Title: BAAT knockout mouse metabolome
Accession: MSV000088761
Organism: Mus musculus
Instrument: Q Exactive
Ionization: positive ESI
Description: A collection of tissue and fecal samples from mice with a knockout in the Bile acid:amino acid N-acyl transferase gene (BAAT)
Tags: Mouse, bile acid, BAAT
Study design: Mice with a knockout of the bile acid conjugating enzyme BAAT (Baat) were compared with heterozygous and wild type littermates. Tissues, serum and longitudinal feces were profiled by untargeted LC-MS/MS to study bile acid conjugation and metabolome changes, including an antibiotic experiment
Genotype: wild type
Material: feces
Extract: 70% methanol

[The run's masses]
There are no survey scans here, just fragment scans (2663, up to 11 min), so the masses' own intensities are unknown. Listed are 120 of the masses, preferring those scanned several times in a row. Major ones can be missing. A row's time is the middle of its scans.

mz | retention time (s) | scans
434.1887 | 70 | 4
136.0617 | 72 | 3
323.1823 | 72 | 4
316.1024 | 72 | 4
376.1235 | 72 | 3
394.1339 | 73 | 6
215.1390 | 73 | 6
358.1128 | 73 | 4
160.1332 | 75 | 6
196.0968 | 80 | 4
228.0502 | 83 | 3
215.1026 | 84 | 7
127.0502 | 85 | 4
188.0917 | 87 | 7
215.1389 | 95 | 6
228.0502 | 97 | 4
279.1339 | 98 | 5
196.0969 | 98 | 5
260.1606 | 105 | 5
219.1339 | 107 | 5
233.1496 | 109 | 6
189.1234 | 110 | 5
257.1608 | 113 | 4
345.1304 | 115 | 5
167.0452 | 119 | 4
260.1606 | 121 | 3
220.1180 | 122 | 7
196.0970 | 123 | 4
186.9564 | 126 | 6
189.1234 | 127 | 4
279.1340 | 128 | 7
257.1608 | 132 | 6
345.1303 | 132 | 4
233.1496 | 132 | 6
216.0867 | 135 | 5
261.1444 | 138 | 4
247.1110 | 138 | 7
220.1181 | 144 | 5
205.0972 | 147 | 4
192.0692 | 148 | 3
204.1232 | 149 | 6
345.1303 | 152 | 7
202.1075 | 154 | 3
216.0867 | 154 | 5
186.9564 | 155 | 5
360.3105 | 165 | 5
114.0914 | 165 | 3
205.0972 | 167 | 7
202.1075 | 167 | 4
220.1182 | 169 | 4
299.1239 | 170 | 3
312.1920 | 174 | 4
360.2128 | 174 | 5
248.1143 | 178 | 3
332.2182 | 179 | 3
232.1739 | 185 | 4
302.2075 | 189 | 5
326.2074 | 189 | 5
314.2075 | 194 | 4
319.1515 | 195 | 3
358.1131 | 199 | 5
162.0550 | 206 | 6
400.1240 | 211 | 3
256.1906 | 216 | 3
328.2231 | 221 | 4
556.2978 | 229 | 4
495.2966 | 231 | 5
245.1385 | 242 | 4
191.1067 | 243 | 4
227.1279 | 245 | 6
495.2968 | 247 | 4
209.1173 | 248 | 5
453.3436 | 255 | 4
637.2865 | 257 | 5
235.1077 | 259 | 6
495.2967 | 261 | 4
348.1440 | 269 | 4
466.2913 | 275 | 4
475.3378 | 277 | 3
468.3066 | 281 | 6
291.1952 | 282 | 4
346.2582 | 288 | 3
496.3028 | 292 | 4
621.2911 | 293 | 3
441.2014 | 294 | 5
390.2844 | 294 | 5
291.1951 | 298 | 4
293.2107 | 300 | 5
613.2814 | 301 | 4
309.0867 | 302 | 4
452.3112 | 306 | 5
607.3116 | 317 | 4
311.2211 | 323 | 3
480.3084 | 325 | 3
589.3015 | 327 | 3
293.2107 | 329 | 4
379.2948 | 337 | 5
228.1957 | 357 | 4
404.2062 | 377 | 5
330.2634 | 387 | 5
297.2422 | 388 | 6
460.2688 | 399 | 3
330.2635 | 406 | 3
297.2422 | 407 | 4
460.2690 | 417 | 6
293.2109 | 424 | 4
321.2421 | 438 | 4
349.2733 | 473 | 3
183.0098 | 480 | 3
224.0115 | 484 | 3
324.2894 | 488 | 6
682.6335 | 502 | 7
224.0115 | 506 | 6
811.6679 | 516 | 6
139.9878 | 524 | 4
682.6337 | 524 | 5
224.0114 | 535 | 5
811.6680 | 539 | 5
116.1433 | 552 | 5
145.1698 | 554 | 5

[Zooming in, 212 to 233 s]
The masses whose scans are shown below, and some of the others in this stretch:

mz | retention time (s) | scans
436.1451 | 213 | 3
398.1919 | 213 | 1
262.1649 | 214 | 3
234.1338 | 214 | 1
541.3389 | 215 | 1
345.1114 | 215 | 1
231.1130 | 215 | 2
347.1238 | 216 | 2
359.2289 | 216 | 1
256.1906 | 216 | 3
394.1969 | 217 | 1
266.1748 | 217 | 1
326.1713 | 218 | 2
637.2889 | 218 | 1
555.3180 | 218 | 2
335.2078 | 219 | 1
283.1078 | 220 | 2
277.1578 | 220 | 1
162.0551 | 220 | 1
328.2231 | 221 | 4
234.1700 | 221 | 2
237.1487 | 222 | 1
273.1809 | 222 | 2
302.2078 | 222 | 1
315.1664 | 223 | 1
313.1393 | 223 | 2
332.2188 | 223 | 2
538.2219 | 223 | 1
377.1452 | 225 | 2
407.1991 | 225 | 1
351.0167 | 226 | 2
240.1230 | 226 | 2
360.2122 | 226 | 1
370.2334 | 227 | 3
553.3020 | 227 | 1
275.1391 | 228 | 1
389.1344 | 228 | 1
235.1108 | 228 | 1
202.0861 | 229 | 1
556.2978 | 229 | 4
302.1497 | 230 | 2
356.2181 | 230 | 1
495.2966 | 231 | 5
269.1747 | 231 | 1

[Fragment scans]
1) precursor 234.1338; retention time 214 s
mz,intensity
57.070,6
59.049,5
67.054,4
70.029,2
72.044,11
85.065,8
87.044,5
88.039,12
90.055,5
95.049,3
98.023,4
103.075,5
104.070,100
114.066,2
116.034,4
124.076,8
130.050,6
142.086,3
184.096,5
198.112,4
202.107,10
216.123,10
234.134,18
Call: [M+H]+ of C10H19NO5; best candidate, uncertain: Methyl pantothenate, COC(=O)CCNC(=O)C(O)C(C)(C)CO. Class: Carboxylic acids and derivatives.
Assigned peaks:
- 57.070 = C4H9+ (loss of C6H11NO5)
- 59.049 = C3H7O+ (loss of C7H13NO4)
- 72.044 = C3H6NO+ (loss of C7H14O4)
- 85.065 = C5H9O+ (loss of C5H11NO4)
- 87.044 = C4H7O2+ (loss of C6H13NO3)
- 88.039 = C3H6NO2+ (loss of C7H14O3)
- 90.055 = C3H8NO2+ (loss of C7H12O3)
- 103.075 = C5H11O2+ (loss of C5H9NO3)
- 104.070 = C4H10NO2+ (loss of C6H10O3)
- 124.076 = C7H10NO+
- 130.050 = C5H8NO3+ (loss of C5H12O2)
- 184.096 = C9H14NO3+
- 202.107 = C9H16NO4+ (loss of CH4O)
- 216.123 = C10H18NO4+ (loss of H2O)
- 234.134 = C10H20NO5+ (precursor)
Ranked candidates for C10H19NO5 [M+H]+:
- Methyl pantothenate, COC(=O)CCNC(=O)C(O)C(C)(C)CO (65%)
- none of these (35%)

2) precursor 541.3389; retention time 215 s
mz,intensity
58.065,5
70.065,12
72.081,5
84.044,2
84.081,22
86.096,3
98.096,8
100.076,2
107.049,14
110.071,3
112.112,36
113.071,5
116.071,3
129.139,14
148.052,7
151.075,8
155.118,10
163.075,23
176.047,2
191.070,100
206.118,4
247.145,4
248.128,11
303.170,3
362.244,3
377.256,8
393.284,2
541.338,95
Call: C30H45N4O5+; most likely C30H44N4O5 as [M+H]+. No structure assigned.
Assigned peaks:
- 58.065 = C3H8N+
- 70.065 = C4H8N+
- 72.081 = C4H10N+
- 84.081 = C5H10N+
- 98.096 = C6H12N+
- 107.049 = C7H7O+
- 112.112 = C7H14N+
- 113.071 = C5H9N2O+
- 129.139 = C7H17N2+
- 151.075 = C9H11O2+
- 155.118 = C8H15N2O+
- 163.075 = C10H11O2+
- 191.070 = C11H11O3+
- 206.118 = C12H16NO2+
- 248.128 = C14H18NO3+
- 541.338 = C30H45N4O5+ (precursor)

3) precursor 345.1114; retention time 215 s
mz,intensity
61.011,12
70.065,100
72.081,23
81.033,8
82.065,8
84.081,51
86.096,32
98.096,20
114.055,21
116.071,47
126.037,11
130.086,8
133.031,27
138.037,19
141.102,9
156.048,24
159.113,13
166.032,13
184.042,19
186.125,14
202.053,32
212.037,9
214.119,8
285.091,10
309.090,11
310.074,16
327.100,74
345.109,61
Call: Ion formula probably C14H21N2O6S+. Another ion of the same compound would help confirm this.
Assigned peaks:
- 61.011 = C2H5S+
- 70.065 = C4H8N+
- 72.081 = C4H10N+
- 81.033 = C5H5O+
- 82.065 = C5H8N+
- 84.081 = C5H10N+
- 86.096 = C5H12N+
- 98.096 = C6H12N+
- 114.055 = C5H8NO2+
- 116.071 = C5H10NO2+
- 126.037 = C6H8NS+
- 130.086 = C6H12NO2+
- 133.031 = C5H9O2S+
- 138.037 = C7H8NS+
- 141.102 = C7H13N2O+
- 156.048 = C7H10NOS+ (loss of C7H11NO5)
- 159.113 = C7H15N2O2+ (loss of C7H6O4S)
- 166.032 = C8H8NOS+ (loss of C6H13NO5)
- 184.042 = C8H10NO2S+ (loss of C6H11NO4)
- 202.053 = C8H12NO3S+ (loss of C6H9NO3)
- 212.037 = C9H10NO3S+ (loss of C5H11NO3)
- 285.091 = C12H17N2O4S+ (loss of C2H4O2)
- 309.090 = C14H17N2O4S+ (loss of 2 H2O)
- 310.074 = C14H16NO5S+ (loss of H2O + NH3)
- 327.100 = C14H19N2O5S+ (loss of H2O)
- 345.109 = C14H21N2O6S+ (precursor)

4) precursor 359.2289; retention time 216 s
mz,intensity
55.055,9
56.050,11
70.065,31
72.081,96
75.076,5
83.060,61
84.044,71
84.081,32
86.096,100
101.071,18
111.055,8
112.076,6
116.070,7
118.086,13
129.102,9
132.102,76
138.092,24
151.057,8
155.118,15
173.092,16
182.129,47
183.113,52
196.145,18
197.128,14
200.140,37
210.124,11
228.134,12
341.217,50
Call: Tentatively Gln-Val-Leu, CC(C)CC(NC(=O)C(NC(=O)C(N)CCC(N)=O)C(C)C)C(=O)O or a related isomer (C16H30N4O5, [M+H]+).
Assigned peaks:
- 55.055 = C4H7+
- 56.050 = C3H6N+
- 70.065 = C4H8N+
- 72.081 = C4H10N+
- 83.060 = C4H7N2+
- 84.044 = C4H6NO+
- 84.081 = C5H10N+
- 86.096 = C5H12N+
- 101.071 = C4H9N2O+
- 111.055 = C5H7N2O+
- 112.076 = C6H10NO+
- 116.070 = C5H10NO2+
- 118.086 = C5H12NO2+
- 129.102 = C6H13N2O+
- 132.102 = C6H14NO2+
- 138.092 = C8H12NO+
- 155.118 = C8H15N2O+
- 173.092 = C7H13N2O3+ (loss of C9H18N2O2)
- 182.129 = C9H16N3O+ (loss of C7H15NO4)
- 183.113 = C9H15N2O2+ (loss of C7H16N2O3)
- 196.145 = C10H18N3O+ (loss of C6H13NO4)
- 197.128 = C10H17N2O2+ (loss of C6H14N2O3)
- 200.140 = C9H18N3O2+ (loss of C7H13NO3)
- 210.124 = C10H16N3O2+ (loss of C6H15NO3)
- 228.134 = C10H18N3O3+ (loss of C6H13NO2)
- 341.217 = C16H29N4O4+ (loss of H2O)
Ranked candidates for C16H30N4O5 [M+H]+:
- Gln-Val-Leu, CC(C)CC(NC(=O)C(NC(=O)C(N)CCC(N)=O)C(C)C)C(=O)O (26%)
- Gln-Val-Ile, CCC(C)C(NC(=O)C(NC(=O)C(N)CCC(N)=O)C(C)C)C(=O)O (7%)
- none of these (67%)

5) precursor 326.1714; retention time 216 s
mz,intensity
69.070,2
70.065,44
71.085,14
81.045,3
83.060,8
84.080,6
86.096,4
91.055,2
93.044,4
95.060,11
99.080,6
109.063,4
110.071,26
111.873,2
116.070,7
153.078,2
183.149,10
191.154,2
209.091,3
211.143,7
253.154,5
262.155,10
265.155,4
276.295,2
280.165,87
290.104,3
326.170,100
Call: Ion formula probably C15H24N3O5+. This scan alone may not settle the call.
Assigned peaks:
- 70.065 = C4H8N+
- 71.085 = C5H11+
- 83.060 = C4H7N2+
- 84.080 = C5H10N+
- 86.096 = C5H12N+
- 93.044 = C5H5N2+
- 95.060 = C5H7N2+
- 99.080 = C6H11O+
- 110.071 = C5H8N3+
- 116.070 = C5H10NO2+
- 183.149 = C10H19N2O+ (loss of C5H5NO4)
- 211.143 = C11H19N2O2+ (loss of C4H5NO3)
- 253.154 = C13H21N2O3+ (loss of C2H3NO2)
- 262.155 = C14H20N3O2+ (loss of CH2O2 + H2O)
- 265.155 = C14H21N2O3+ (loss of CH3NO2)
- 280.165 = C14H22N3O3+ (loss of CH2O2)
- 326.170 = C15H24N3O5+ (precursor)

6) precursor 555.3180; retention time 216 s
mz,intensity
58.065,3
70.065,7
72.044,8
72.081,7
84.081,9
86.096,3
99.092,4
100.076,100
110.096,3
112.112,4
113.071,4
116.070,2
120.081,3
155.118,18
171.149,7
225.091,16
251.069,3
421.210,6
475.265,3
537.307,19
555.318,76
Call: Formula candidates: C30H43N4O6+ 0.41. Mass differences fit H2O to 537.307. By mass alone: 171.149 C9H19N2O+, 155.118 C8H15N2O+, 100.076 C5H10NO+, 84.081 C5H10N+, 72.081 C4H10N+, 72.044 C3H6NO+, 70.065 C4H8N+.

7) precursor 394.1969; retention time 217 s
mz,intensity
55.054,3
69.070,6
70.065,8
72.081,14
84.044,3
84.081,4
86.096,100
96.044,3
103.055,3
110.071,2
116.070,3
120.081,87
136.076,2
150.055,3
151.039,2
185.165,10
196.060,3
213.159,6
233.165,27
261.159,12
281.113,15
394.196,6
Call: Tentatively Ile-Phe-Asp, CCC(C)C(N)C(=O)NC(Cc1ccccc1)C(=O)NC(CC(=O)O)C(=O)O or a related isomer (C19H27N3O6, [M+H]+). Class: Carboxylic acids and derivatives.
Assigned peaks:
- 69.070 = C5H9+
- 70.065 = C4H8N+
- 72.081 = C4H10N+
- 84.081 = C5H10N+
- 86.096 = C5H12N+
- 120.081 = C8H10N+
- 185.165 = C10H21N2O+
- 213.159 = C11H21N2O2+ (loss of C8H7NO4)
- 233.165 = C14H21N2O+ (loss of C5H7NO5)
- 261.159 = C15H21N2O2+ (loss of C4H7NO4)
- 281.113 = C13H17N2O5+ (loss of C6H11NO)
- 394.196 = C19H28N3O6+ (precursor)

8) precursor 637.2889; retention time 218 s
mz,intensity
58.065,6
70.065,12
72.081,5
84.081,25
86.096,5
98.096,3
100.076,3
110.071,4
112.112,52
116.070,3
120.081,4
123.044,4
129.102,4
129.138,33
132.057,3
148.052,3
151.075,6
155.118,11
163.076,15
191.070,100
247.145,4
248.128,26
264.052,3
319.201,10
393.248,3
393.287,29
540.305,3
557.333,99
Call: Mass differences fit SO3 to 557.333. By mass alone: 155.118 C8H15N2O+, 151.075 C9H11O2+, 129.138 C7H17N2+, 112.112 C7H14N+, 86.096 C5H12N+, 84.081 C5H10N+, 72.081 C4H10N+, 70.065 C4H8N+, 58.065 C3H8N+. Possible markers: 84.081 (lysine or pipecolate immonium).

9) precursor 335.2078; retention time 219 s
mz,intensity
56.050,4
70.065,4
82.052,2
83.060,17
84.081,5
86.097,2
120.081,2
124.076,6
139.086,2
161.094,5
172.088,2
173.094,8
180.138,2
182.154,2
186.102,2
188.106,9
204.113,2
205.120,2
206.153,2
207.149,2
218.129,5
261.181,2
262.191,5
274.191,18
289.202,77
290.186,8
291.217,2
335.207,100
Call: Formula candidates: C17H27N4O3+ 0.81. Top candidate: [M+H]+ of C17H26N4O3. Assuming C17H27N4O3+: assigned product ions: 290.186 C16H24N3O2+, 289.202 C16H25N4O+, 274.191 C16H24N3O+, 262.191 C15H24N3O+, 218.129 C12H16N3O+, 188.106 C12H14NO+, 124.076 C7H10NO+, 84.081 C5H10N+, 83.060 C4H7N2+, 70.065 C4H8N+, 56.050 C3H6N+. Mass differences fit CH3NO to 290.186, CH2O2 to 289.202.

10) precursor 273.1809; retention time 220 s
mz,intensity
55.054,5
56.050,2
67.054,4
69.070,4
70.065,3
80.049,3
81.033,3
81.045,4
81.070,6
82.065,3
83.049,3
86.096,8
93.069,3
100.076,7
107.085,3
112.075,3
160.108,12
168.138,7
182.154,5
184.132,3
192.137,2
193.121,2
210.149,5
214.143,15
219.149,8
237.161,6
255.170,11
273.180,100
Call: Ion formula probably C13H25N2O4+.
Assigned peaks:
- 55.054 = C4H7+
- 56.050 = C3H6N+
- 67.054 = C5H7+
- 69.070 = C5H9+
- 70.065 = C4H8N+
- 80.049 = C5H6N+ (loss of C8H19NO4)
- 81.033 = C5H5O+ (loss of C8H20N2O3)
- 81.045 = C4H5N2+ (loss of C9H20O4)
- 81.070 = C6H9+ (loss of C7H16N2O4)
- 82.065 = C5H8N+ (loss of C8H17NO4)
- 83.049 = C5H7O+ (loss of C8H18N2O3)
- 86.096 = C5H12N+ (loss of C8H13NO4)
- 93.069 = C7H9+ (loss of C6H16N2O4)
- 100.076 = C5H10NO+ (loss of C8H15NO3)
- 107.085 = C8H11+ (loss of C5H14N2O4)
- 112.075 = C6H10NO+ (loss of C7H15NO3)
- 168.138 = C10H18NO+ (loss of C3H7NO3)
- 182.154 = C11H20NO+ (loss of C2H5NO3)
- 210.149 = C12H20NO2+ (loss of CH5NO2)
- 214.143 = C11H20NO3+ (loss of C2H5NO)
- 219.149 = C13H19N2O+ (loss of 3 H2O)
- 237.161 = C13H21N2O2+ (loss of 2 H2O)
- 255.170 = C13H23N2O3+ (loss of H2O)
- 273.180 = C13H25N2O4+ (precursor)

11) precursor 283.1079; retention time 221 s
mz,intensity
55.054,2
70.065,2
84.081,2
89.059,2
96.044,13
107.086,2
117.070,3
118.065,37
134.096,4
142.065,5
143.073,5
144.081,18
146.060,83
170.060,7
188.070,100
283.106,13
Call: Ion formula C16H15N2O3+; adduct and structure open.
Assigned peaks:
- 96.044 = C5H6NO+ (loss of C11H9NO2)
- 118.065 = C8H8N+ (loss of C8H7NO3)
- 142.065 = C10H8N+ (loss of C6H7NO3)
- 144.081 = C10H10N+ (loss of C6H5NO3)
- 146.060 = C9H8NO+ (loss of C7H7NO2)
- 170.060 = C11H8NO+ (loss of C5H7NO2)
- 188.070 = C11H10NO2+ (loss of C5H5NO)
- 283.106 = C16H15N2O3+ (precursor)
Ranked candidates for C16H15N2O3 [M]+:
- O=C(O)C(Cc1c[nH]c2ccccc12)[n+]1cccc(O)c1 (in silico) (23%)
- none of these (77%)

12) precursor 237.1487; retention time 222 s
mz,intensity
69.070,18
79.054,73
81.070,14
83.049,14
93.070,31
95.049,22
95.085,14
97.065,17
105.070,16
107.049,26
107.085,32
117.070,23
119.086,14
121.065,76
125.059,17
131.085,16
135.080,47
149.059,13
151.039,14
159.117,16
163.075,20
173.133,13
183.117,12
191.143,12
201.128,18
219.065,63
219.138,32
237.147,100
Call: Mass differences fit H2O to 219.138, 2 H2O to 201.128, 3 H2O to 183.117, CH2O2 + H2O to 173.133. By mass alone: 173.133 C13H17+, 159.117 C12H15+, 135.080 C9H11O+, 131.085 C10H11+, 125.059 C7H9O2+, 121.065 C8H9O+, 119.086 C9H11+, 117.070 C9H9+, 107.085 C8H11+, 107.049 C7H7O+, 105.070 C8H9+, 97.065 C6H9O+, 95.085 C7H11+, 95.049 C6H7O+, 93.070 C7H9+, 83.049 C5H7O+, 81.070 C6H9+, 79.054 C6H7+, 69.070 C5H9+.

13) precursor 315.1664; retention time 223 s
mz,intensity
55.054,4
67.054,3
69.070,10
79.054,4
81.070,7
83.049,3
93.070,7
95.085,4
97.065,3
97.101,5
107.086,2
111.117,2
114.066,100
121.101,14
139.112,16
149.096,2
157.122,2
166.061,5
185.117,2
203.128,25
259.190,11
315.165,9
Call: Ion formula probably C13H23N4O5+. The call may need more than this one scan.
Assigned peaks:
- 69.070 = C5H9+
- 81.070 = C6H9+
- 93.070 = C7H9+
- 97.101 = C7H13+
- 114.066 = C4H8N3O+
- 121.101 = C9H13+ (loss of C4H10N4O5)
- 139.112 = C9H15O+ (loss of C4H8N4O4)
- 166.061 = C7H8N3O2+ (loss of C6H15NO3)
- 203.128 = C10H19O4+ (loss of C3H4N4O)
- 315.165 = C13H23N4O5+ (precursor)

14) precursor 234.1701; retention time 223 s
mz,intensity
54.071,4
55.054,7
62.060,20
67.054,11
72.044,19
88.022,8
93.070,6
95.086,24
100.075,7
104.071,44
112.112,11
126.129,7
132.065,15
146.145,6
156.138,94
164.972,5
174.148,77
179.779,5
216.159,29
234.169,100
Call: C11H24NO4+; most likely C11H23NO4 as [M+H]+. No structure assigned.
Assigned peaks:
- 55.054 = C4H7+ (loss of C7H17NO4)
- 62.060 = C2H8NO+ (loss of C9H16O3)
- 67.054 = C5H7+
- 72.044 = C3H6NO+ (loss of C8H18O3)
- 93.070 = C7H9+
- 95.086 = C7H11+
- 100.075 = C5H10NO+ (loss of C6H14O3)
- 104.071 = C4H10NO2+ (loss of C7H14O2)
- 112.112 = C7H14N+ (loss of C4H10O4)
- 132.065 = C5H10NO3+ (loss of C6H14O)
- 156.138 = C9H18NO+ (loss of C2H6O3)
- 174.148 = C9H20NO2+ (loss of C2H4O2)
- 216.159 = C11H22NO3+ (loss of H2O)
- 234.169 = C11H24NO4+ (precursor)
Ranked candidates for C11H23NO4 [M+H]+:
- CCCCCC(O)C(CC(=O)O)NCCO (in silico) (10%)
- none of these (90%)

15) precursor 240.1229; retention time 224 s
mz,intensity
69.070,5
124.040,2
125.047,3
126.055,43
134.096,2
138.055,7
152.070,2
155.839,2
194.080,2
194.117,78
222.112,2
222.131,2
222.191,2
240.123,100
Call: C12H18NO4+; most likely C12H17NO4 as [M+H]+. No structure assigned. Class: Carboxylic acids and derivatives.
Assigned peaks:
- 69.070 = C5H9+ (loss of C7H9NO4)
- 126.055 = C6H8NO2+ (loss of C6H10O2)
- 138.055 = C7H8NO2+ (loss of C5H10O2)
- 194.117 = C11H16NO2+ (loss of CH2O2)
- 240.123 = C12H18NO4+ (precursor)
Ranked candidates for C12H17NO4 [M+H]+:
- Cc1c(O)c(=O)ccn1C(CC(C)C)C(=O)O (14%)
- Cc1cc(O)cc(=O)n1C(CC(C)C)C(=O)O (10%)
- CCC(C)C(C(=O)O)n1ccc(=O)c(O)c1C (4%)
- none of these (72%)

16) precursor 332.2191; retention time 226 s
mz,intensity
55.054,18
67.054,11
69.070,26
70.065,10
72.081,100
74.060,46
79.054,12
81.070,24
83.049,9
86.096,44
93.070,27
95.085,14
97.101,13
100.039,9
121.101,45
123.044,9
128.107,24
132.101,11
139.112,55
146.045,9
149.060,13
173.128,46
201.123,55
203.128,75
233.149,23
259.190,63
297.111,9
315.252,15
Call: C15H30N3O5+; most likely C15H29N3O5 as [M+H]+. No structure assigned.
Assigned peaks:
- 55.054 = C4H7+
- 67.054 = C5H7+
- 69.070 = C5H9+
- 70.065 = C4H8N+
- 72.081 = C4H10N+
- 74.060 = C3H8NO+
- 79.054 = C6H7+
- 81.070 = C6H9+
- 83.049 = C5H7O+
- 86.096 = C5H12N+
- 93.070 = C7H9+
- 95.085 = C7H11+
- 97.101 = C7H13+
- 100.039 = C4H6NO2+
- 121.101 = C9H13+
- 123.044 = C7H7O2+
- 128.107 = C7H14NO+
- 132.101 = C6H14NO2+
- 139.112 = C9H15O+ (loss of C6H15N3O4)
- 146.045 = C5H8NO4+ (loss of C10H22N2O)
- 149.060 = C9H9O2+
- 173.128 = C8H17N2O2+ (loss of C7H13NO3)
- 201.123 = C9H17N2O3+ (loss of C6H13NO2)
- 203.128 = C10H19O4+ (loss of C5H11N3O)
- 233.149 = C10H21N2O4+ (loss of C5H9NO)
- 259.190 = C14H27O4+ (loss of CH3N3O)
Ranked candidates for C15H29N3O5 [M+H]+:
- Thr-Val-Ile, CCC(C)C(NC(=O)C(NC(=O)C(N)C(C)O)C(C)C)C(=O)O (21%)
- Thr-Val-Leu, CC(C)CC(NC(=O)C(NC(=O)C(N)C(C)O)C(C)C)C(=O)O (17%)
- none of these (62%)

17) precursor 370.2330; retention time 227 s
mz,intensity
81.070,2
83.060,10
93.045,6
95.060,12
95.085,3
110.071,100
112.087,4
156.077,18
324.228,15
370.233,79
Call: Ion formula probably C18H32N3O5+. Class: Carboxylic acids and derivatives.
Assigned peaks:
- 83.060 = C4H7N2+
- 93.045 = C5H5N2+
- 95.060 = C5H7N2+
- 110.071 = C5H8N3+
- 156.077 = C6H10N3O2+
- 324.228 = C17H30N3O3+ (loss of CH2O2)
- 370.233 = C18H32N3O5+ (precursor)

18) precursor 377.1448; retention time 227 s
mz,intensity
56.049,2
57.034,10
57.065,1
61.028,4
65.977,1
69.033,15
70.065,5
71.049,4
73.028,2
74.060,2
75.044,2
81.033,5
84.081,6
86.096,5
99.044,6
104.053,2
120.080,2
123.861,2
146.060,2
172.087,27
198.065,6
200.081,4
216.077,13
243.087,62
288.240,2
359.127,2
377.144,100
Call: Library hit: Riboflavin; C17H20N4O6; [M+H]+; Cc1cc2nc3c(=O)[nH]c(=O)nc-3n(CC(O)C(O)C(O)CO)c2cc1C. (Pteridines and derivatives).
Assigned peaks:
- 57.034 = C3H5O+
- 61.028 = C2H5O2+
- 69.033 = C4H5O+
- 71.049 = C4H7O+
- 75.044 = C3H7O2+
- 81.033 = C5H5O+
- 99.044 = C5H7O2+
- 172.087 = C10H10N3+
- 198.065 = C11H8N3O+ (loss of C6H13NO5)
- 216.077 = C11H10N3O2+ (loss of C6H11NO4)
- 243.087 = C12H11N4O2+ from *n1c2nc(=O)[nH]c(=O)c-2nc2cc(C)c(C)cc21
- 377.144 = C17H21N4O6+ (precursor)

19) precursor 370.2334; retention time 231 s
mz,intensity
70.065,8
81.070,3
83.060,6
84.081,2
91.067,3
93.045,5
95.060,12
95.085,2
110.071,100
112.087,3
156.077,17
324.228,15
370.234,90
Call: Ion formula probably C18H32N3O5+. Class: Carboxylic acids and derivatives.
Assigned peaks:
- 70.065 = C4H8N+
- 83.060 = C4H7N2+
- 93.045 = C5H5N2+
- 95.060 = C5H7N2+
- 110.071 = C5H8N3+
- 156.077 = C6H10N3O2+
- 324.228 = C17H30N3O3+ (loss of CH2O2)
- 370.234 = C18H32N3O5+ (precursor)

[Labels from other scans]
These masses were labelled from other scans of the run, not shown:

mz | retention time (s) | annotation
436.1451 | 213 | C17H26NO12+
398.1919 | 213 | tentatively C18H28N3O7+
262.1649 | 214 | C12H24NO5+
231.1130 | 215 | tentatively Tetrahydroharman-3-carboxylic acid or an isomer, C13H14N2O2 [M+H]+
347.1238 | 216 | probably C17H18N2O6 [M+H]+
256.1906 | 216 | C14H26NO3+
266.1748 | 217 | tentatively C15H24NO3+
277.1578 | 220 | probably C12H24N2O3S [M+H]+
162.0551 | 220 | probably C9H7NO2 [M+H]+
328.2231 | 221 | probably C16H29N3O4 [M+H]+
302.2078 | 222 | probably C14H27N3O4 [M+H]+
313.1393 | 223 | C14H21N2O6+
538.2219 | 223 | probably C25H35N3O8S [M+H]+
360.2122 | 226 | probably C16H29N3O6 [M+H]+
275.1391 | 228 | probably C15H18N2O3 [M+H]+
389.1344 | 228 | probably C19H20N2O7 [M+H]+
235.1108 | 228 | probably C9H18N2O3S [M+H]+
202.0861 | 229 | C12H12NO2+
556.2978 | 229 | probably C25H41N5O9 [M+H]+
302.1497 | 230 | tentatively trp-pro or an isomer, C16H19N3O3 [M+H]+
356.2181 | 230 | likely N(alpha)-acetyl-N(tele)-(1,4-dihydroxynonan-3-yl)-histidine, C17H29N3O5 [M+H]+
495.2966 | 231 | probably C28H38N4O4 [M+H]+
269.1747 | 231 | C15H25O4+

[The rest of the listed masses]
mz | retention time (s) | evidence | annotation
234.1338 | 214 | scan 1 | tentatively Methyl pantothenate, C10H19NO5 [M+H]+
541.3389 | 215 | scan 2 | probably C30H44N4O5 [M+H]+
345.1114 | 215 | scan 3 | tentatively C14H21N2O6S+
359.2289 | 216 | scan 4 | tentatively Gln-Val-Leu or an isomer, C16H30N4O5 [M+H]+
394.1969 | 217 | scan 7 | tentatively Ile-Phe-Asp or an isomer, C19H27N3O6 [M+H]+
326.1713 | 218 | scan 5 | tentatively C15H24N3O5+
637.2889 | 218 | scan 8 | unlabelled
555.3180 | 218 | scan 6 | unlabelled
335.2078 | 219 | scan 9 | unlabelled
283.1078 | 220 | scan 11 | C16H15N2O3+
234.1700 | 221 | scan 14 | probably C11H23NO4 [M+H]+
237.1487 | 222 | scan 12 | unlabelled
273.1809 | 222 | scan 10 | tentatively C13H25N2O4+
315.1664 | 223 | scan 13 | tentatively C13H23N4O5+
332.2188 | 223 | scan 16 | probably C15H29N3O5 [M+H]+
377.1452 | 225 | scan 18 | putatively Riboflavin, C17H20N4O6 [M+H]+
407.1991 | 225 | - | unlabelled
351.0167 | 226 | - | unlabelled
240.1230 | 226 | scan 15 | probably C12H17NO4 [M+H]+
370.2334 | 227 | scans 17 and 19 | tentatively C18H32N3O5+
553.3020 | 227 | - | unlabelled